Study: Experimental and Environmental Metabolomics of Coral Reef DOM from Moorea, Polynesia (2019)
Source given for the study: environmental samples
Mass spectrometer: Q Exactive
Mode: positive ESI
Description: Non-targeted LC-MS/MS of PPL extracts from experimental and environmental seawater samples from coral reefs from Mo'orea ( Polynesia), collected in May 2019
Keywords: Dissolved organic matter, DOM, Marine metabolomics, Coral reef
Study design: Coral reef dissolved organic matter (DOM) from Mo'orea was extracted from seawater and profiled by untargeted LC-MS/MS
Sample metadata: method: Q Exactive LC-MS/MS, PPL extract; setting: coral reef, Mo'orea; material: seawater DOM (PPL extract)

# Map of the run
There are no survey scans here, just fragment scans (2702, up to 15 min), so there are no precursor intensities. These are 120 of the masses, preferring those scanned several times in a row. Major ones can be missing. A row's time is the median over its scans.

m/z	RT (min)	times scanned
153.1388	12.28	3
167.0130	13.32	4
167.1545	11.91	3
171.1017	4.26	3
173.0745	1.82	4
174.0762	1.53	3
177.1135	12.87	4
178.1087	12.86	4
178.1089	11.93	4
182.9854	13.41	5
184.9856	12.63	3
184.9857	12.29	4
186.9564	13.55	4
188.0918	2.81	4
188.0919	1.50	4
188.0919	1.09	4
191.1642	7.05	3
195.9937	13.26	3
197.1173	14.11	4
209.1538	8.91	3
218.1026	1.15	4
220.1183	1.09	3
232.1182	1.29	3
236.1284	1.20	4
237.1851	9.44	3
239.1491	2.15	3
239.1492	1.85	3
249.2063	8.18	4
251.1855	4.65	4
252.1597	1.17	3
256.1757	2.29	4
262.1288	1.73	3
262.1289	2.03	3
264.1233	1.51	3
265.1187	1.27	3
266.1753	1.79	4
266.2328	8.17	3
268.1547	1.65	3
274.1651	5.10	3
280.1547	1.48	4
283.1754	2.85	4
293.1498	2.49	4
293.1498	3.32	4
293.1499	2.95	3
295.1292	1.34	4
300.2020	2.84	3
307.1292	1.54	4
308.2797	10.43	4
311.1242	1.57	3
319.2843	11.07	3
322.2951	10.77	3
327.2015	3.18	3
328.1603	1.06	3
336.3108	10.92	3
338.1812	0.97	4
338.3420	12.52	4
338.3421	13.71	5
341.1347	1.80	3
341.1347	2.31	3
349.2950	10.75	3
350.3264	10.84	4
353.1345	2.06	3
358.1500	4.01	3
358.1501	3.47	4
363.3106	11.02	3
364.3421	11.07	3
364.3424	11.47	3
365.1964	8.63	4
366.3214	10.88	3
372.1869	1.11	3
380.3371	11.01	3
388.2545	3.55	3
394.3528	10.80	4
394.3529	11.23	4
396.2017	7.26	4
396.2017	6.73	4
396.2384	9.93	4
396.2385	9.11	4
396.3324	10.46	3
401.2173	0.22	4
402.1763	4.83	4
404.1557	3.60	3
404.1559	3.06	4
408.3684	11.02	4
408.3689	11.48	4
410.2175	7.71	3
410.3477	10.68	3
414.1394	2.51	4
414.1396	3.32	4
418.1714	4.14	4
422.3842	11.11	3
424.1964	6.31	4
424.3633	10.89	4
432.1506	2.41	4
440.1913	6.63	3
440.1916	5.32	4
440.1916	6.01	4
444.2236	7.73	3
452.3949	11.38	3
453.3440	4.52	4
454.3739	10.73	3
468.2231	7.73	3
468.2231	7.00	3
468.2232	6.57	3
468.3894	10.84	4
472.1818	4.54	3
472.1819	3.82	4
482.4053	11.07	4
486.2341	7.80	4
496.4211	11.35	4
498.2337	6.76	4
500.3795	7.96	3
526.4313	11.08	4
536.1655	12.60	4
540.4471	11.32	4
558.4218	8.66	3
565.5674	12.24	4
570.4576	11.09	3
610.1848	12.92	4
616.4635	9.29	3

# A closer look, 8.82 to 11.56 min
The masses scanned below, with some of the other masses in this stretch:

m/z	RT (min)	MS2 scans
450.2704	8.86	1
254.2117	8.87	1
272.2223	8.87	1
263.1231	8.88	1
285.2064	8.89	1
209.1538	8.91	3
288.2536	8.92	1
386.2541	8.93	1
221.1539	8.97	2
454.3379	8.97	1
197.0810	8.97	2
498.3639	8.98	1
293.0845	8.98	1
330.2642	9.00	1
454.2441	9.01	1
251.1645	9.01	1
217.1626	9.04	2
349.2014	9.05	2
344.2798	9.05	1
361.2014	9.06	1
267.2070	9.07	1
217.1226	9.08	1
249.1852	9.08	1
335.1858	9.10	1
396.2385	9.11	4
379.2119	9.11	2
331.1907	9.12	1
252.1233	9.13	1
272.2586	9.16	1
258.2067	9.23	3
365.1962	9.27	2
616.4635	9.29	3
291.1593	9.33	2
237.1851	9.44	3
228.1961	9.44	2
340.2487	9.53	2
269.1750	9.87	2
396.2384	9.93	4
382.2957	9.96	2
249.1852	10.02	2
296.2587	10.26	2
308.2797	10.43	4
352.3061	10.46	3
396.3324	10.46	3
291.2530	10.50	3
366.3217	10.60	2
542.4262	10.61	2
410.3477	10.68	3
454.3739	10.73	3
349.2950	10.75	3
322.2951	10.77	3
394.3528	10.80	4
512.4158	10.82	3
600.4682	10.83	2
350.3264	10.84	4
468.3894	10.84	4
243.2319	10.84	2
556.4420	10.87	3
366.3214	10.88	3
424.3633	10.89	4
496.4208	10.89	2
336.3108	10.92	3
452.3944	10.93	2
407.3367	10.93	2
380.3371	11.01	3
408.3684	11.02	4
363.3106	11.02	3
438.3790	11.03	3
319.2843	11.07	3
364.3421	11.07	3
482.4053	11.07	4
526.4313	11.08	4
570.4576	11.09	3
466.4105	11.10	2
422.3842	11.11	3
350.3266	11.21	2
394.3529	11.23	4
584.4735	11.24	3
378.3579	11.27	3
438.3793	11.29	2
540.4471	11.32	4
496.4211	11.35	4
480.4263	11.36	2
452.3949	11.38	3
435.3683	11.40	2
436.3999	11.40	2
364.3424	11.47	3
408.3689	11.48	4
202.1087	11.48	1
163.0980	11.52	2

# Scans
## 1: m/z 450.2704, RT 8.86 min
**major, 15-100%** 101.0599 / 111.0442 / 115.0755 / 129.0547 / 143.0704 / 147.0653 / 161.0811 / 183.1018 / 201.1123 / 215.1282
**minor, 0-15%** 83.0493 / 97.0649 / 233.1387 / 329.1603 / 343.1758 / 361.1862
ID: Fragment formulas: 215.1282 C11H19O4+, 161.0811 C7H13O4+, 111.0442 C6H7O2+. Likely formula C21H36O9 ([M+NH4]+, ion C21H40NO9+). (p = 0.98)

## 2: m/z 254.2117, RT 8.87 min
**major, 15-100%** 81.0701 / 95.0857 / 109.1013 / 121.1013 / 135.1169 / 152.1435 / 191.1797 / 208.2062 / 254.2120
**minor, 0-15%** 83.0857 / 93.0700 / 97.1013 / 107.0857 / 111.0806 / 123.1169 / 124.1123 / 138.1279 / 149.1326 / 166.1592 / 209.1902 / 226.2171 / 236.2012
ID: Fragment formulas: 208.2062 C14H26N+, 135.1169 C10H15+, 121.1013 C9H13+, 109.1013 C8H13+, 95.0857 C7H11+, 81.0701 C6H9+. The ion is C15H28NO2+. (p = 0.99)

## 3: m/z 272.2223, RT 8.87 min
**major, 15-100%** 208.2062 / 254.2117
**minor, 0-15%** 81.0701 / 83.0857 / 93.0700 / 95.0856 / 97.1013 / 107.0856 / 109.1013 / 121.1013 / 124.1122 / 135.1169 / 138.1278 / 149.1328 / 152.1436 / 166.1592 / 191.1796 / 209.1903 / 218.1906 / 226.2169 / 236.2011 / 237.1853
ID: Likely formula C15H29NO3 ([M+H]+, ion C15H30NO3+). (p = 0.98).
Ranked candidates for C15H29NO3 [M+H]+:
- 15-amino-15-oxopentadecanoic acid, NC(=O)CCCCCCCCCCCCCC(=O)O (in silico), p=0.16
- something else, p=0.84

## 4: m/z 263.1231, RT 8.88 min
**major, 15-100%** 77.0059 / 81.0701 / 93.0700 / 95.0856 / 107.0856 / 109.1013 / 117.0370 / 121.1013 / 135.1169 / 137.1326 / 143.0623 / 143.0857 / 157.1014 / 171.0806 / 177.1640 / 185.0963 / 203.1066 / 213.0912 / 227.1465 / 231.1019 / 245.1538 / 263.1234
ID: Tentative composition C13H24ClOS+. (p = 0.53)

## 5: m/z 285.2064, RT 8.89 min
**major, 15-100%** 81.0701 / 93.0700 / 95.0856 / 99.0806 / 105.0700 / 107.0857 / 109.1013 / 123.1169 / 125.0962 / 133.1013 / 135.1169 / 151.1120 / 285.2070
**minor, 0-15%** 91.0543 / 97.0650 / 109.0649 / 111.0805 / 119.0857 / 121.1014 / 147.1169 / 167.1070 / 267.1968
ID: The ion is C16H29O4+. (p = 0.99)

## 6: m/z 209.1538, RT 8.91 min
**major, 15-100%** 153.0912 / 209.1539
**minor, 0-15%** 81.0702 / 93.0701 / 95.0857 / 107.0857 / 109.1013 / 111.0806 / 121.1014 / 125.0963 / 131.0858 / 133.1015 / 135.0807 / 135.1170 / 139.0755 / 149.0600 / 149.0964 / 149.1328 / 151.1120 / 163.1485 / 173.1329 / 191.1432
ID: The ion is C13H21O2+. (p = 1.00)

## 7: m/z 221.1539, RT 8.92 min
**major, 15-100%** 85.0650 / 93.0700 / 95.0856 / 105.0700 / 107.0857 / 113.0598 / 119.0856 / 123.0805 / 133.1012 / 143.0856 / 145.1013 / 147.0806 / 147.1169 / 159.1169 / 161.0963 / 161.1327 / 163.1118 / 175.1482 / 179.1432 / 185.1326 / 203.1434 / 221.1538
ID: The ion is C14H21O2+. (p = 0.99)

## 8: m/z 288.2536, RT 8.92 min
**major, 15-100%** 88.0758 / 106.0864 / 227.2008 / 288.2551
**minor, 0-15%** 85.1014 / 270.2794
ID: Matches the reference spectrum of Lauryl diethanolamide. Formula C16H33NO3, ion [M+H]+, structure CCCCCCCCCCCC(=O)N(CCO)CCO. Chain isomers are possible.

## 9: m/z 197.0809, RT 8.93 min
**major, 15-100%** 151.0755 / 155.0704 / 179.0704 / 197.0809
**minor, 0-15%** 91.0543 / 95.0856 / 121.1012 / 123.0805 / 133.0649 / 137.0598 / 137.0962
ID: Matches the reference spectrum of Xanthoxylin. Formula C10H12O4, ion [M+H]+, structure COc1cc(O)c(C(C)=O)c(OC)c1. A positional isomer or stereoisomer could give the same spectrum.

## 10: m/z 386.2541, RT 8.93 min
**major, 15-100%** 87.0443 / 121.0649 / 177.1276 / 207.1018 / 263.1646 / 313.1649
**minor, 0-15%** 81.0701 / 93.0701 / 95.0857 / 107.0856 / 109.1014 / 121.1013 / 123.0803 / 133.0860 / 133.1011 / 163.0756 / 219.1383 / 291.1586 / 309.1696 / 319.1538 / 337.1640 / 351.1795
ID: Assigned ions: 313.1649 C16H25O6+, 207.1018 C12H15O3+, 177.1276 C12H17O+, 163.0756 C10H11O2+, 121.0649 C8H9O+, 87.0443 C4H7O2+. [M+NH4]+ of C20H32O6, probably Cc1cc(CCC(=O)OCCOCCOCCO)cc(C(C)(C)C)c1O. (p = 0.78).
Ranked candidates for C20H32O6 [M+NH4]+:
- Cc1cc(CCC(=O)OCCOCCOCCO)cc(C(C)(C)C)c1O, p=0.78
- something else, p=0.22

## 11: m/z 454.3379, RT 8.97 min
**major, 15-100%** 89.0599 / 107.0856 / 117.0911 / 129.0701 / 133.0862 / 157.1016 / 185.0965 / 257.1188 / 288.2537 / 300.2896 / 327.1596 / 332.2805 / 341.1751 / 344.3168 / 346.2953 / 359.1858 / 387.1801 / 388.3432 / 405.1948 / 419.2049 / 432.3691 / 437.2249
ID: Tentative composition C22H48NO8+. (p = 0.56)

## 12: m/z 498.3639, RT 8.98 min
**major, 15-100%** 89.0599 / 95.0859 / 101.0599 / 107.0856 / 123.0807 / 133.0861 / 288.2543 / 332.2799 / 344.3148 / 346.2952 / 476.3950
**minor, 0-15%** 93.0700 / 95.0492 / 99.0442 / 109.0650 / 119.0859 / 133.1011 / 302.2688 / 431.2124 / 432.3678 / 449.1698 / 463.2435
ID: Tentative composition C24H52NO9+. The call may need more than this one scan. (p = 0.72)

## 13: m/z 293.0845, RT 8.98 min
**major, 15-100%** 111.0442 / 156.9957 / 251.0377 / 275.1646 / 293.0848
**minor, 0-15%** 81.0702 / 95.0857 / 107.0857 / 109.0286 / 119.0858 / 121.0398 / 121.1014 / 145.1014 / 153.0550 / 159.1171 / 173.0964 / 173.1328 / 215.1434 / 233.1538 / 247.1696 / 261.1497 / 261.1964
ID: Likely 4-((4-Isopropoxyphenyl)sulfonyl)phenol, CC(C)Oc1ccc(S(=O)(=O)c2ccc(O)cc2)cc1 or a close isomer (C15H16O4S, [M+H]+). (p = 0.78).
Ranked candidates for C15H16O4S [M+H]+:
- 4-((4-Isopropoxyphenyl)sulfonyl)phenol, CC(C)Oc1ccc(S(=O)(=O)c2ccc(O)cc2)cc1, p=0.35
- something else, p=0.65

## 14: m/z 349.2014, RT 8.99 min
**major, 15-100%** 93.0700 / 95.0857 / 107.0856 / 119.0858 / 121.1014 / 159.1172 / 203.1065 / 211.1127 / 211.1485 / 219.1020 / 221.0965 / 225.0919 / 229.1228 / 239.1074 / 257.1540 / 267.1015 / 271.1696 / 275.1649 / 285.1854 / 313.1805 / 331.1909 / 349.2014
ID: Assigned product ions: 331.1909 C20H27O4+, 257.1540 C17H21O2+. Likely formula C20H28O5 ([M+H]+, ion C20H29O5+). (p = 0.84)

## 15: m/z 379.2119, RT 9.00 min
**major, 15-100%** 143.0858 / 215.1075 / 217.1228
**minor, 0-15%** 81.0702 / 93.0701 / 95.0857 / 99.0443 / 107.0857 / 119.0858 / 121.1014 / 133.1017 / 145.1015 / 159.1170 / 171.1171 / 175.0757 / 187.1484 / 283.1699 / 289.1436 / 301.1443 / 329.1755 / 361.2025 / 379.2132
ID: Likely formula C21H30O6 ([M+H]+, ion C21H31O6+). This scan alone may not settle the call. (p = 0.77).
Ranked candidates for C21H30O6 [M+H]+:
- COC1C(=O)C2C3(C)C(CC4C(C)CC(=O)C(O)C42C)OC(=O)CC3C1C, p=0.09
- COC1CC(C)C2CC3OC(=O)CC4C(C)C(O)C(=O)C(C2(C)C1=O)C34C (in silico), p=0.04
- something else, p=0.87

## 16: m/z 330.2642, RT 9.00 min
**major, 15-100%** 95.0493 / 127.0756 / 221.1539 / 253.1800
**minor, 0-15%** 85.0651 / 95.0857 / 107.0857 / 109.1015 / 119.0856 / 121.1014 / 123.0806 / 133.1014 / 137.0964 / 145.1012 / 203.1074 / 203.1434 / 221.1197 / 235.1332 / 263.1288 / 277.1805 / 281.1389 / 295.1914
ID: Assigned product ions: 253.1800 C15H25O3+, 127.0756 C7H11O2+, 121.1014 C9H13+, 119.0856 C9H11+, 95.0857 C7H11+, 95.0493 C6H7O+. Likely formula C18H32O4 ([M+NH4]+, ion C18H36NO4+). (p = 0.88)

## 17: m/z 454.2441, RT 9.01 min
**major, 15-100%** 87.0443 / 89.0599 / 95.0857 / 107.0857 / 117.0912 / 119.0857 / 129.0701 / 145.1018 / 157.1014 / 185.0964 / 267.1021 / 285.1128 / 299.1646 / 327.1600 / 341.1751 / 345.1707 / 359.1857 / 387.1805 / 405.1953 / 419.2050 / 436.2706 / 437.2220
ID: Tentative composition C23H36NO8+. (p = 0.71)

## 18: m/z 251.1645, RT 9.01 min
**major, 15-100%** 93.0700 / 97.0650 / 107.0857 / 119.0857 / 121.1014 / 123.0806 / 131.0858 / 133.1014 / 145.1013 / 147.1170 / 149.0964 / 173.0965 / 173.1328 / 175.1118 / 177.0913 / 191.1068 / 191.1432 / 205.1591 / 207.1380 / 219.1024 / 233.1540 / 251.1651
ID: The ion is C15H23O3+. (p = 1.00)

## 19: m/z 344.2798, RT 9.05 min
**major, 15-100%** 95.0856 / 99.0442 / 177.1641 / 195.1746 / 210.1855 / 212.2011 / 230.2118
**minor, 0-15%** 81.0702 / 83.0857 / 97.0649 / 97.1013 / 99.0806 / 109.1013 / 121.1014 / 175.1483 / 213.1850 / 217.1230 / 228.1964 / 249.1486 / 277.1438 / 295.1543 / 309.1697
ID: Assigned product ions: 230.2118 C13H28NO2+, 212.2011 C13H26NO+, 210.1855 C13H24NO+, 195.1746 C13H23O+, 177.1641 C13H21+, 99.0442 C5H7O2+. The ion is C19H38NO4+. (p = 0.96)

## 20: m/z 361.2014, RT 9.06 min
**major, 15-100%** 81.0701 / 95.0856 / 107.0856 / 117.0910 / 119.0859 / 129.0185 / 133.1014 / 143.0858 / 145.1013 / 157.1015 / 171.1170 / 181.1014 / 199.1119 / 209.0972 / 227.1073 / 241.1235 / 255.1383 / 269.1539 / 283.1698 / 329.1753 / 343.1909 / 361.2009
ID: Comes out with scan 15, and the two masses fit one molecule, C21H30O6, as [M+H]+ there and [M+H-H2O]+ here. So this ion is probably C21H29O5+.

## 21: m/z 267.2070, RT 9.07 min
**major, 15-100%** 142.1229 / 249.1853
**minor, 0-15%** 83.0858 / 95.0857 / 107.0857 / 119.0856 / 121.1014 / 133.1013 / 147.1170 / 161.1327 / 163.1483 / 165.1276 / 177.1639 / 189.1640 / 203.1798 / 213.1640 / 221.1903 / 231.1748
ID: The ion is C15H27N2O2+. This scan alone may not settle the call. (p = 0.96)

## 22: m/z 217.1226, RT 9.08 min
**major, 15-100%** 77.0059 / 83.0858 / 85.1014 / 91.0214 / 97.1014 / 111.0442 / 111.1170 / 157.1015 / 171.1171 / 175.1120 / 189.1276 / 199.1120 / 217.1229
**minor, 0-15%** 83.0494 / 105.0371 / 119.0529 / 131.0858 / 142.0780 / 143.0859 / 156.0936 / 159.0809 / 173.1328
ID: Fragment formulas: 199.1120 C14H15O+, 171.1171 C13H15+, 157.1015 C12H13+, 111.0442 C6H7O2+. The ion is C14H17O2+. (p = 0.99)

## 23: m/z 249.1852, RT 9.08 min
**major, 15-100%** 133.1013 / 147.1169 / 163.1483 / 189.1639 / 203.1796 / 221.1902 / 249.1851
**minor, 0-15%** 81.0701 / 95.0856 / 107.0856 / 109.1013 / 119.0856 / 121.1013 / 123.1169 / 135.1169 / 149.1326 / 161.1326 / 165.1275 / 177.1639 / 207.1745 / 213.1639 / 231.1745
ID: The ion is C16H25O2+. (p = 1.00)

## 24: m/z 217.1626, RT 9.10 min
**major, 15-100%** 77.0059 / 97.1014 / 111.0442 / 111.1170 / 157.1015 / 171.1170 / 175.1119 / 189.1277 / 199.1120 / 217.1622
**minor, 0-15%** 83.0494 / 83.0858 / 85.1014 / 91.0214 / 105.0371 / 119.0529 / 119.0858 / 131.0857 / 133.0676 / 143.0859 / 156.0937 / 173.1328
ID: Assigned product ions: 111.1170 C8H15+, 97.1014 C7H13+, 91.0214 C3H7OS+, 77.0059 C2H5OS+. Tentative composition C12H25OS+.

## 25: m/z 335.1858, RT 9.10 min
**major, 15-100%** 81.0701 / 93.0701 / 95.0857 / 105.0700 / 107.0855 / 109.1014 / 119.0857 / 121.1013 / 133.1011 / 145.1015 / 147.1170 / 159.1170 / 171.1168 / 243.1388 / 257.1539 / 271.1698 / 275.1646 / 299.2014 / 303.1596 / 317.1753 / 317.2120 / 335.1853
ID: Peaks explained: 317.1753 C19H25O4+, 303.1596 C18H23O4+, 257.1539 C17H21O2+, 95.0857 C7H11+. The ion is C19H27O5+. (p = 1.00)

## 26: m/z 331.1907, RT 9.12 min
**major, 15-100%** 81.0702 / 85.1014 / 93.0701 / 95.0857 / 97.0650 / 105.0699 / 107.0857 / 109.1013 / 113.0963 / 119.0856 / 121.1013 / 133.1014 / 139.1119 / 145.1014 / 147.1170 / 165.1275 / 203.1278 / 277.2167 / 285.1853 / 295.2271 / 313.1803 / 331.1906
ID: Comes out with scan 14, and the two masses fit one molecule, C20H28O5, as [M+H]+ there and [M+H-H2O]+ here. That would make the ion C20H27O4+.

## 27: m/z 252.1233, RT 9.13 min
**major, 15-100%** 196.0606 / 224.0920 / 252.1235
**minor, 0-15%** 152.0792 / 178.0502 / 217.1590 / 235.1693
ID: Assigned ions: 224.0920 C11H14NO4+, 196.0606 C9H10NO4+. [M+H]+ of C13H17NO4, probably CCOC(=O)c1cc(C(=O)OCC)c(C)nc1C. (p = 0.72).
Ranked candidates for C13H17NO4 [M+H]+:
- CCOC(=O)c1cc(C(=O)OCC)c(C)nc1C, p=0.72
- diethyl 2-ethylpyridine-3,5-dicarboxylate, CCOC(=O)c1cnc(CC)c(C(=O)OCC)c1, p=0.08
- something else, p=0.20

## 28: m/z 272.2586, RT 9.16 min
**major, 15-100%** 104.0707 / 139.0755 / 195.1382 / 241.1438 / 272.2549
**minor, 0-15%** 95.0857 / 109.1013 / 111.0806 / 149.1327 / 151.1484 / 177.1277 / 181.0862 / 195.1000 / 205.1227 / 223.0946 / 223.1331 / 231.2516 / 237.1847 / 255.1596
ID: Low-mass fragments fit 104.0707 C4H10NO2+.

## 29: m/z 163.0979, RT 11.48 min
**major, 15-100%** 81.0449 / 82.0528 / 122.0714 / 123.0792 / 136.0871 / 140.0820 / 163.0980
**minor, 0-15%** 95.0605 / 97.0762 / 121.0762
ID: The ion is C8H11N4+. (p = 1.00)

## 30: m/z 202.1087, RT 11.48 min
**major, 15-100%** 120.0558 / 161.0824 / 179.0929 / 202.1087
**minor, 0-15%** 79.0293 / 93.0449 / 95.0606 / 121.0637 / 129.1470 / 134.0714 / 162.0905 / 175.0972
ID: Fragment formulas: 161.0824 C8H9N4+, 134.0714 C7H8N3+, 120.0558 C6H6N3+, 93.0449 C5H5N2+, 79.0293 C4H3N2+. The ion is C10H12N5+. (p = 0.99)

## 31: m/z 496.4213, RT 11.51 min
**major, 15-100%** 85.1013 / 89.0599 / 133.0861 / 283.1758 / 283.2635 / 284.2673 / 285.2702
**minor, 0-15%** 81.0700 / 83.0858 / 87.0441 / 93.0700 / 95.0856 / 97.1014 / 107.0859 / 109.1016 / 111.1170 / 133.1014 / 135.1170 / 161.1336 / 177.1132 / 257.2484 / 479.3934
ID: Likely formula C26H54O7 ([M+NH4]+, ion C26H58NO7+). (p = 0.97).
Ranked candidates for C26H54O7 [M+NH4]+:
- 3,6,9,12,15,18-Hexaoxadotriacontan-1-ol, CCCCCCCCCCCCCCOCCOCCOCCOCCOCCOCCO, p=0.37
- something else, p=0.63

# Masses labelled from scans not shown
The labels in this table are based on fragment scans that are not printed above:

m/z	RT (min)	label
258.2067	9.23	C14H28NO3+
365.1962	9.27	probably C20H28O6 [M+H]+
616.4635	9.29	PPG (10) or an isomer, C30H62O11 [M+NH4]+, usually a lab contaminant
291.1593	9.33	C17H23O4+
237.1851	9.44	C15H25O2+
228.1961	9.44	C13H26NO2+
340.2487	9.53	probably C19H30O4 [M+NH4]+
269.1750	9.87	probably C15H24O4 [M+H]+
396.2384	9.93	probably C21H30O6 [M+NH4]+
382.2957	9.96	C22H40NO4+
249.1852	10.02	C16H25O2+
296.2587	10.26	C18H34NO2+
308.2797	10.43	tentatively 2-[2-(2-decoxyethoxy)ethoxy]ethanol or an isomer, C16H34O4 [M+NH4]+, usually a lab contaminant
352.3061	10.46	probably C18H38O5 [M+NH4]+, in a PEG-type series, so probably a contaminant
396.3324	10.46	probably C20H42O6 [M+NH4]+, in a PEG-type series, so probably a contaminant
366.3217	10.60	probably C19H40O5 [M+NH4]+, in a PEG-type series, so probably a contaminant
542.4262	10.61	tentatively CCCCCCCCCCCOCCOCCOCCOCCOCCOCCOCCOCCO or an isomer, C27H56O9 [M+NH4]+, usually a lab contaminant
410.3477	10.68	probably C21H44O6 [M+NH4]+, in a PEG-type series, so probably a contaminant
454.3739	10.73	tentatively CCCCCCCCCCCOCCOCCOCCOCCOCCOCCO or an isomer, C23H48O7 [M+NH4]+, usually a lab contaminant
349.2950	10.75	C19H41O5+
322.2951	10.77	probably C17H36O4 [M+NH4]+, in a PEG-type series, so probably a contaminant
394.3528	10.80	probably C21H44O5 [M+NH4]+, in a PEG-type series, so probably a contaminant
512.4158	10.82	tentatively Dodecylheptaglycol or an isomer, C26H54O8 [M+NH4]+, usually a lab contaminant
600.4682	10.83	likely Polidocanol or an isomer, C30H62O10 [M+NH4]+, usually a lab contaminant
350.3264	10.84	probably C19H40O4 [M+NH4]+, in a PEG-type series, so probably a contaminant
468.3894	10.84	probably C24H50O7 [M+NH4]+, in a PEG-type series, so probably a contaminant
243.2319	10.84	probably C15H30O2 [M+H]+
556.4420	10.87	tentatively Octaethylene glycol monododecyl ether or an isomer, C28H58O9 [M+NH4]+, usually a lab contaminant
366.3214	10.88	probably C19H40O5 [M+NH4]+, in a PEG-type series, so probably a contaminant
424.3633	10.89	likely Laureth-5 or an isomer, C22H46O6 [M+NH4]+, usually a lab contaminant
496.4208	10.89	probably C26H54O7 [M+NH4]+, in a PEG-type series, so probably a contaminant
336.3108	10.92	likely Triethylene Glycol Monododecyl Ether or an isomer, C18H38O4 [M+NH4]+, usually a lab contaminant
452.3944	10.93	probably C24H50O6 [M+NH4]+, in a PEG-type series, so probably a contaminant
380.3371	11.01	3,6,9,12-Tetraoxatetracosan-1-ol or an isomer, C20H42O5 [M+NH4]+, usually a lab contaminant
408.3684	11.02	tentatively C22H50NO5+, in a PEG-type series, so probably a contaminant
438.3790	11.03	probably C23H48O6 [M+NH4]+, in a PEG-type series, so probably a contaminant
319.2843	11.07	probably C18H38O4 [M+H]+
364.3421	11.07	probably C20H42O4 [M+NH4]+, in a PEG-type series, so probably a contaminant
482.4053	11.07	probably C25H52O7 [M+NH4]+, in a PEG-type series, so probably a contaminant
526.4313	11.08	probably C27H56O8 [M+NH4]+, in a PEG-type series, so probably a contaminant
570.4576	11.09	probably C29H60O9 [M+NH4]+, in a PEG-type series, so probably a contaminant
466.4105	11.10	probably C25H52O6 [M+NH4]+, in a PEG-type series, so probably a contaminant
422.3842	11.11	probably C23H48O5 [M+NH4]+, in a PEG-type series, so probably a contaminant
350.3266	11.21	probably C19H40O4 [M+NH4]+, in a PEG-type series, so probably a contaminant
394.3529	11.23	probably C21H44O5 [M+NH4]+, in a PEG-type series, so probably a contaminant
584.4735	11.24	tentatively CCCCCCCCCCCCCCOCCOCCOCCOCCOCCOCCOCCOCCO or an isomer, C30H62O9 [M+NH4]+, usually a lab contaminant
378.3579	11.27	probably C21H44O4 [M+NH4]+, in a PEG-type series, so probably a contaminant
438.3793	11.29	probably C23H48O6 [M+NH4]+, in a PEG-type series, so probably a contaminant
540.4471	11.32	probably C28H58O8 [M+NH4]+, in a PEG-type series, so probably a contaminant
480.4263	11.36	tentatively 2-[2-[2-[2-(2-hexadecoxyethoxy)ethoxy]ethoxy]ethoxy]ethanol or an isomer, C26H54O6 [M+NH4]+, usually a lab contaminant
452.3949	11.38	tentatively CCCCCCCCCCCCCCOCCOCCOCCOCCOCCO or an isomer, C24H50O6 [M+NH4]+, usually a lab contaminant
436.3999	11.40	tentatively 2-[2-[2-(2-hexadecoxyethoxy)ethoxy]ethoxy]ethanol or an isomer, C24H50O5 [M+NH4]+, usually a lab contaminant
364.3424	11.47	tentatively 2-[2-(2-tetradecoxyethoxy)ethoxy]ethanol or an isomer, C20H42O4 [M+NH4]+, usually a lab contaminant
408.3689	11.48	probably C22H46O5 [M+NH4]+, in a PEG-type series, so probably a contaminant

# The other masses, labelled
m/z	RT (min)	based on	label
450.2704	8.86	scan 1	probably C21H36O9 [M+NH4]+
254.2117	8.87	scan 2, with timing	probably [M+H-H2O]+ of the molecule that gives 272.2223 (C15H29NO3)
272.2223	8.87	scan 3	probably C15H29NO3 [M+H]+
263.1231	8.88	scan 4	tentatively C13H24ClOS+
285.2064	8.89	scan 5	C16H29O4+
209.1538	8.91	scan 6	C13H21O2+
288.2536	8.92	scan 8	putatively Lauryl diethanolamide or an isomer, C16H33NO3 [M+H]+, usually a lab contaminant
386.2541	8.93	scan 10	likely Cc1cc(CCC(=O)OCCOCCOCCO)cc(C(C)(C)C)c1O, C20H32O6 [M+NH4]+, usually a lab contaminant
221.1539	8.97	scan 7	C14H21O2+
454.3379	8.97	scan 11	tentatively C22H48NO8+
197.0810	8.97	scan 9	putatively Xanthoxylin, C10H12O4 [M+H]+
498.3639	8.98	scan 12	tentatively C24H52NO9+
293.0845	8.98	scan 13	likely 4-((4-Isopropoxyphenyl)sulfonyl)phenol or an isomer, C15H16O4S [M+H]+, usually a lab contaminant
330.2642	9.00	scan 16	probably C18H32O4 [M+NH4]+
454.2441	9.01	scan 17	tentatively C23H36NO8+
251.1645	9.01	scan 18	C15H23O3+
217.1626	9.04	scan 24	tentatively C12H25OS+
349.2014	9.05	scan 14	probably C20H28O5 [M+H]+
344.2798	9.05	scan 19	C19H38NO4+
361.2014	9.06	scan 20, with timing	probably [M+H-H2O]+ of the molecule that gives 379.2119 (C21H30O6)
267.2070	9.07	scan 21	probably C15H27N2O2+
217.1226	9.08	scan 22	C14H17O2+
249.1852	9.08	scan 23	C16H25O2+
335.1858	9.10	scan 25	C19H27O5+
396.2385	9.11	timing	probably [M+NH4]+ of the molecule that gives 379.2119 (C21H30O6)
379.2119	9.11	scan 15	probably C21H30O6 [M+H]+
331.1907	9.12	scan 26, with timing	probably [M+H-H2O]+ of the molecule that gives 349.2014 (C20H28O5)
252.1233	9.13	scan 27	likely CCOC(=O)c1cc(C(=O)OCC)c(C)nc1C, C13H17NO4 [M+H]+
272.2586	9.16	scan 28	unknown
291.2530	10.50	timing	probably [M+H]+ of the molecule that gives 308.2797 (tentatively 2-[2-(2-decoxyethoxy)ethoxy]ethanol or an isomer), usually a lab contaminant
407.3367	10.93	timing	probably [M+H]+ of the molecule that gives 424.3633 (likely Laureth-5 or an isomer), usually a lab contaminant
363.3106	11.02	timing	probably [M+H]+ of the molecule that gives 380.3371 (3,6,9,12-Tetraoxatetracosan-1-ol or an isomer), usually a lab contaminant
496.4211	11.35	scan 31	probably C26H54O7 [M+NH4]+, in a PEG-type series, so probably a contaminant
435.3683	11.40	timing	probably [M+H]+ of the molecule that gives 452.3949 (tentatively CCCCCCCCCCCCCCOCCOCCOCCOCCOCCO or an isomer), usually a lab contaminant
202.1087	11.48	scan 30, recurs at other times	C10H12N5+ (perhaps background, or a peak's tail)
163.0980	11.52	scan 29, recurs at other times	C8H11N4+ (perhaps background, or a peak's tail)

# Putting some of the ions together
- At 8.87 min, 2 masses probably come from one molecule, C15H29NO3: 272.2223 [M+H]+ and 254.2117 [M+H-H2O]+.
- At 9.05 min, 2 masses probably come from one molecule, C20H28O5: 349.2014 [M+H]+ and 331.1907 [M+H-H2O]+.
- At 9.11 min, 3 masses probably come from one molecule, C21H30O6: 379.2119 [M+H]+, 396.2385 [M+NH4]+ and 361.2014 [M+H-H2O]+.
- At 10.43 min, 2 masses probably come from one molecule, tentatively 2-[2-(2-decoxyethoxy)ethoxy]ethanol or an isomer (C16H34O4), usually a lab contaminant: 308.2797 [M+NH4]+ and 291.2530 [M+H]+.
- At 10.89 min, 2 masses probably come from one molecule, likely Laureth-5 or an isomer (C22H46O6), usually a lab contaminant: 424.3633 [M+NH4]+ and 407.3367 [M+H]+.
- At 11.01 min, 2 masses probably come from one molecule, 3,6,9,12-Tetraoxatetracosan-1-ol or an isomer (C20H42O5), usually a lab contaminant: 380.3371 [M+NH4]+ and 363.3106 [M+H]+.
- At 11.38 min, 2 masses probably come from one molecule, tentatively CCCCCCCCCCCCCCOCCOCCOCCOCCOCCO or an isomer (C24H50O6), usually a lab contaminant: 452.3949 [M+NH4]+ and 435.3683 [M+H]+.